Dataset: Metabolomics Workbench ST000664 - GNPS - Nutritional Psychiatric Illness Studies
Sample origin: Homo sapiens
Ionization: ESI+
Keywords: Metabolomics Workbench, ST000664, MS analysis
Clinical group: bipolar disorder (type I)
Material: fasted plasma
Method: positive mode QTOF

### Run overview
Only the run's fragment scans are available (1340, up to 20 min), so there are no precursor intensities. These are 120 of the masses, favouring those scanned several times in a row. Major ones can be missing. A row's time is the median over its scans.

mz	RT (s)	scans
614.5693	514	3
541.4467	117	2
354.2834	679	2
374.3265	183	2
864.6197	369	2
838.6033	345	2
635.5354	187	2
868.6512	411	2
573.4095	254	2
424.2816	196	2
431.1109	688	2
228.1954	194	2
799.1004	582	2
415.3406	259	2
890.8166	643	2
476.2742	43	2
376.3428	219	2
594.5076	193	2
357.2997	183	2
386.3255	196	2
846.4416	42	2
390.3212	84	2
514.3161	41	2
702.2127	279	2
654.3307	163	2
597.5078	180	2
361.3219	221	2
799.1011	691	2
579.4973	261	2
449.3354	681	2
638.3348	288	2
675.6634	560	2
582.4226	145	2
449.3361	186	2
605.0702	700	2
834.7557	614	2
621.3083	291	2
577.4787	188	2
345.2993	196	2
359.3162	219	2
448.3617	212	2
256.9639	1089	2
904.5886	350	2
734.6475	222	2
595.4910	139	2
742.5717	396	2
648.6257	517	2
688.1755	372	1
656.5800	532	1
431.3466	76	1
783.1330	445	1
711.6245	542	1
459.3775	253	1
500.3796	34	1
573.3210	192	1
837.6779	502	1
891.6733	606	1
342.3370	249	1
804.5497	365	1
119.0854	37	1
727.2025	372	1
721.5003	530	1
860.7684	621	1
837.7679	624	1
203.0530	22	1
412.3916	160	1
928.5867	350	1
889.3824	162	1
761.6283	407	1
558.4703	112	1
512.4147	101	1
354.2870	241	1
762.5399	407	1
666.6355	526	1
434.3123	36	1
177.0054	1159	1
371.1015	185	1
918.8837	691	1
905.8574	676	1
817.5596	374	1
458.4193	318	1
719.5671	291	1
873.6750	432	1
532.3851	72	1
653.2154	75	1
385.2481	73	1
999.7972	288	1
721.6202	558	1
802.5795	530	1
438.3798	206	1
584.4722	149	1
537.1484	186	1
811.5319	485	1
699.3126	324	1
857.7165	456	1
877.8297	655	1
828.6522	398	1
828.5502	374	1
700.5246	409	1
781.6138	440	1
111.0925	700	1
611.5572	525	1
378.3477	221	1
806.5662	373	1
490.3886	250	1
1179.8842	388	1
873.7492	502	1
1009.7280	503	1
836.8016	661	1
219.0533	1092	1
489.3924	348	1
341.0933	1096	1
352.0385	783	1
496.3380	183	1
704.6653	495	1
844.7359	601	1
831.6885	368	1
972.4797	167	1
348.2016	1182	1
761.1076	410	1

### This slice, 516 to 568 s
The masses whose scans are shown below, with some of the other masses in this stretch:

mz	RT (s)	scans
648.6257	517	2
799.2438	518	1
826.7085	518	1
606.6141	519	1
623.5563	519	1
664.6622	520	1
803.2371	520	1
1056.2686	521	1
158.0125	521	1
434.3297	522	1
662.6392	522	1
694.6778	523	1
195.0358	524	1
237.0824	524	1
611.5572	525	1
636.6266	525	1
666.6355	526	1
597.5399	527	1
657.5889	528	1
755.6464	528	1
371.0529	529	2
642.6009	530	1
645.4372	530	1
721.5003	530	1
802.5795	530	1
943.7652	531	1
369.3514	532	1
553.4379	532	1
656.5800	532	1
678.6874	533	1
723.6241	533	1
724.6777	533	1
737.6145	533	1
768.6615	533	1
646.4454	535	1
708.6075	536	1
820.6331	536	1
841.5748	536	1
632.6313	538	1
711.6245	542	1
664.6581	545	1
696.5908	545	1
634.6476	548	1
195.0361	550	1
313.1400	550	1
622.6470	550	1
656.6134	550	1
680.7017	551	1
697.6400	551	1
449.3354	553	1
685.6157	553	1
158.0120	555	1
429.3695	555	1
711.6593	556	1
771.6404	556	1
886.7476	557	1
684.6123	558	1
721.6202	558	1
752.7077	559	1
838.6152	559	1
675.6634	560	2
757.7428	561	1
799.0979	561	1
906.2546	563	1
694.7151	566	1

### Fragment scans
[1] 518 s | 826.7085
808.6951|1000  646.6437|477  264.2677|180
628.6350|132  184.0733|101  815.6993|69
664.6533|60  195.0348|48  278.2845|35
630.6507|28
Ion formula C49H96NO8+; adduct and structure open.

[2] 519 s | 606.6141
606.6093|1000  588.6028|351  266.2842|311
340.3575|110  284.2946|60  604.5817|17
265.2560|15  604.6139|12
Ion formula C40H80NO2+; adduct and structure open. Likely class: Sphingolipids.
Peak assignments:
- m/z 266.2842 C18H36N+
- m/z 284.2946 C18H38NO+
- m/z 340.3575 C22H46NO+
Candidates for C40H79NO2 [M+H]+, with the chance of each:
- N-[(E,2S,3R)-3-hydroxyoctadec-4-en-2-yl]docosanamide, CCCCCCCCCCCCCC=CC(O)C(C)NC(=O)CCCCCCCCCCCCCCCCCCCCC 0.43
- CCCCCCCCCCCCCC=CC(O)CCNC(=O)CCCCCCCCCCCCCCCCCCCCC (in silico) 0.03
- CCCCCCCCCCCCCC=CCC(CO)NC(=O)CCCCCCCCCCCCCCCCCCCCC (in silico) 0.03
- none of these 0.51

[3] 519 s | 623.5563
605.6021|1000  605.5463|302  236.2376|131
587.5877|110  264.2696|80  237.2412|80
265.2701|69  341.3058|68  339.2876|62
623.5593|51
Ion formula C39H75O5+; adduct and structure open. Much of the strong signal is not assigned to this ion.

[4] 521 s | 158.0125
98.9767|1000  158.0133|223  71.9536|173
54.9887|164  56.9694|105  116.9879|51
Reads as inorganic or metal-containing ion.

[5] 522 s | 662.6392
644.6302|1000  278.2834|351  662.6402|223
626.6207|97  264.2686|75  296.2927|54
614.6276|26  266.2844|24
A weak lead: Cer 43:2;O2, C43H83NO3, [M+H]+.
Peak assignments:
- m/z 264.2686 C18H34N+
- m/z 278.2834 C19H36N+
- m/z 626.6207 C43H80NO+ (loss of 2 H2O)
- m/z 644.6302 C43H82NO2+ (loss of H2O)
- m/z 662.6402 C43H84NO3+ (precursor)

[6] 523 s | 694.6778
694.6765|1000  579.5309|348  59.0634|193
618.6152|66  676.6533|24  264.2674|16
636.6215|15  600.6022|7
Reads as inorganic or metal-containing ion.

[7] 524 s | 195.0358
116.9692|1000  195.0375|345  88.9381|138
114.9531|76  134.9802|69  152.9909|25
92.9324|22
Reads as inorganic or metal-containing ion.

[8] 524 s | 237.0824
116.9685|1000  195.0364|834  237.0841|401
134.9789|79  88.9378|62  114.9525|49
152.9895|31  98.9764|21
Reads as inorganic or metal-containing ion.

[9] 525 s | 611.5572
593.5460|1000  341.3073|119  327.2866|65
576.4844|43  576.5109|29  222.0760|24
Ion formula C38H75O5+; adduct and structure open. This scan alone may not settle the call.

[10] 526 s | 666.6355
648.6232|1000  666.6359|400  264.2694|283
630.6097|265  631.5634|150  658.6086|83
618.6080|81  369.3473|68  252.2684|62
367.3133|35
Ion formula probably C42H84NO4+. This scan alone may not settle the call.

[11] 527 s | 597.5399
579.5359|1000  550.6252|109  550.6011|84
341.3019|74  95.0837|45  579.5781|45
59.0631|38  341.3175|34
Ion formula probably C37H73O5+. This ion alone may not settle the call.
Peak assignments:
- m/z 579.5359 C37H71O4+ (loss of H2O)

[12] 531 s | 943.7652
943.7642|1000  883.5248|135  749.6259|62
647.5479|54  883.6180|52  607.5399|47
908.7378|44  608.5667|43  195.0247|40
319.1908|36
Ion formula probably C57H103N2O8+. This ion alone may not settle the call.
Peak assignments:
- m/z 319.1908 C19H27O4+
- m/z 607.5399 C37H71N2O4+
- m/z 647.5479 C37H75O8+
- m/z 749.6259 C46H85O7+ (loss of C11H18N2O)
- m/z 908.7378 C57H98NO7+ (loss of H2O + NH3)
- m/z 943.7642 C57H103N2O8+ (precursor)

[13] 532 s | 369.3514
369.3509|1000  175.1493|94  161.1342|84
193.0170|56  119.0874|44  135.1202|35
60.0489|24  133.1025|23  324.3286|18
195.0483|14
Ion formula C27H45+; adduct and structure open. This scan alone may not settle the call.

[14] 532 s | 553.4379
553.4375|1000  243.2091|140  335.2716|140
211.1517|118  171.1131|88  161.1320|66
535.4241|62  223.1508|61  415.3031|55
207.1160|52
Ion formula probably C40H57O+. This scan alone may not settle the call.

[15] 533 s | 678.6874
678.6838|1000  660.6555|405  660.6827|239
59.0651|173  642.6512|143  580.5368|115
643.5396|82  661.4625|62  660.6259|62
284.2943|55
Reads as inorganic or metal-containing ion. This scan alone may not settle the call.

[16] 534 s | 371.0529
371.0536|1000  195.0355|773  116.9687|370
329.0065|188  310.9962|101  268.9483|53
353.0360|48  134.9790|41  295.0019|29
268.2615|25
Reads as metal adduct ion.

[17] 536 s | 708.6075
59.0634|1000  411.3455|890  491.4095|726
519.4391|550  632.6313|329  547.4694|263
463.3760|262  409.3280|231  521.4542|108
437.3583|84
Ion formula C43H82NO6+; adduct and structure open. Likely class: Glycerolipids.
Peak assignments:
- m/z 411.3455 C25H47O4+
- m/z 463.3760 C29H51O4+
- m/z 491.4095 C31H55O4+
- m/z 519.4391 C33H59O4+ (loss of C10H23NO2)
- m/z 521.4542 C33H61O4+ (loss of C10H21NO2)
- m/z 547.4694 C35H63O4+ (loss of C8H19NO2)

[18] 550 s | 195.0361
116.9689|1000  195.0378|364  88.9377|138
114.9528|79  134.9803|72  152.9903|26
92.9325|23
Reads as inorganic or metal-containing ion.

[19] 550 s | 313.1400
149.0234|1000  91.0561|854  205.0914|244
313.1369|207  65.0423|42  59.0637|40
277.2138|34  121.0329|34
Ion formula probably C19H21O4+. This scan alone may not settle the call.

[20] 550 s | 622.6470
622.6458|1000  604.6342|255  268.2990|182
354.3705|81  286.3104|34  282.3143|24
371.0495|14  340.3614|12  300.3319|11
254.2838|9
Ion formula C41H84NO2+; adduct and structure open. This scan alone may not settle the call.

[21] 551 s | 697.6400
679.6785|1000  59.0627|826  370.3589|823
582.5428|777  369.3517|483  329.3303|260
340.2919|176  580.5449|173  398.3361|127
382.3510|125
Ion formula probably C42H85N2O5+. This ion alone may not settle the call.
Peak assignments:
- m/z 369.3517 C27H45+
- m/z 580.5449 C40H70NO+
- m/z 582.5428 C36H72NO4+ (loss of C6H13NO)

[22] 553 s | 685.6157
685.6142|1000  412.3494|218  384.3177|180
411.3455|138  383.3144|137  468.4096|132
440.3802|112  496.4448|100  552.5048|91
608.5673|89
Ion formula C41H82NO6+; adduct and structure open. What was isolated is the M+1 isotope of that ion.

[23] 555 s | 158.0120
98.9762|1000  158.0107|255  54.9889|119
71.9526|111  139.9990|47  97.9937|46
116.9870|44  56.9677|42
Reads as inorganic or metal-containing ion.

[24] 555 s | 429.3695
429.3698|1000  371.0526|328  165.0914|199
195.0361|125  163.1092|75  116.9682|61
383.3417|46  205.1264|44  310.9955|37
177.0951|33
Ion formula C29H49O2+; adduct and structure open. This scan alone may not settle the call.

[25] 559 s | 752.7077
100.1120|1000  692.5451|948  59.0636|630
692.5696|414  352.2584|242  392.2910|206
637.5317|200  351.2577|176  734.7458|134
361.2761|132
Ion formula probably C47H94NO5+. This scan alone may not settle the call.

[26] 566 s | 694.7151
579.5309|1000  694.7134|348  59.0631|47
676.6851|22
Reads as inorganic or metal-containing ion.

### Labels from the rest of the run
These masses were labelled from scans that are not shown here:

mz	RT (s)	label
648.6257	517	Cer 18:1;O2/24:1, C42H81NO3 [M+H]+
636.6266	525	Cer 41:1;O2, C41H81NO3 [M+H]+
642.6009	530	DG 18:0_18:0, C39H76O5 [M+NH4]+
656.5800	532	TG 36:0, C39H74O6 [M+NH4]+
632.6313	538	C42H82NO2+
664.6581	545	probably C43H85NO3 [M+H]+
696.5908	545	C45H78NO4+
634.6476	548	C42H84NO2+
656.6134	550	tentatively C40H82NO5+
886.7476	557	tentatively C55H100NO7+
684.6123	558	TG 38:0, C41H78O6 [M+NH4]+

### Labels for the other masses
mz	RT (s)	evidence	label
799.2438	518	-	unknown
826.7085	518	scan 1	probably C49H96NO8+
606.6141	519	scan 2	C40H80NO2+
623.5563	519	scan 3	probably C39H75O5+ (the spectrum may be mixed)
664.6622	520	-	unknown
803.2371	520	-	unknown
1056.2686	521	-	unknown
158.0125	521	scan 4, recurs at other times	probably an inorganic or metal-containing ion (perhaps background, or a peak's tail)
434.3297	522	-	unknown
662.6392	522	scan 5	tentatively Cer 43:2;O2, C43H83NO3 [M+H]+
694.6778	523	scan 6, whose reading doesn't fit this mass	unknown
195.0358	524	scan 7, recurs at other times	probably an inorganic or metal-containing ion (perhaps background, or a peak's tail)
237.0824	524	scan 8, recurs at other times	probably an inorganic or metal-containing ion (perhaps background, or a peak's tail)
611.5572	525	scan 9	probably C38H75O5+
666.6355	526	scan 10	tentatively C42H84NO4+
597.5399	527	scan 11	tentatively C37H73O5+
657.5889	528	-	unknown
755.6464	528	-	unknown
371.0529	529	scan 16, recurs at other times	probably a metal adduct ion (perhaps background, or a peak's tail)
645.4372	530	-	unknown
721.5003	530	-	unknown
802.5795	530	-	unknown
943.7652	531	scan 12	tentatively C57H103N2O8+
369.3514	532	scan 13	probably C27H45+
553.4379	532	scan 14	tentatively C40H57O+
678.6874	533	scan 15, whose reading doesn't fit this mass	unknown
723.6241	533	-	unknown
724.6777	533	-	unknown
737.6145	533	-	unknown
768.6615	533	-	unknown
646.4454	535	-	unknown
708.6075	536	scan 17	C43H82NO6+
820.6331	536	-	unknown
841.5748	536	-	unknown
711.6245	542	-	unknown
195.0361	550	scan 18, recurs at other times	probably an inorganic or metal-containing ion (perhaps background, or a peak's tail)
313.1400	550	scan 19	tentatively C19H21O4+
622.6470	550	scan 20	probably C41H84NO2+
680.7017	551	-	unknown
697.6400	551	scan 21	tentatively C42H85N2O5+
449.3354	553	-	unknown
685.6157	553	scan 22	perhaps an isotope peak of C41H82NO6+
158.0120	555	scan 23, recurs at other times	probably an inorganic or metal-containing ion (perhaps background, or a peak's tail)
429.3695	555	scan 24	probably C29H49O2+
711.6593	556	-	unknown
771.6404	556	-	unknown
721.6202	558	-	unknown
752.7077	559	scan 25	tentatively C47H94NO5+
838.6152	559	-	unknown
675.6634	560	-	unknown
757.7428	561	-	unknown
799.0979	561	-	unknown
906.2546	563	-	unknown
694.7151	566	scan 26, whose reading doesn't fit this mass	unknown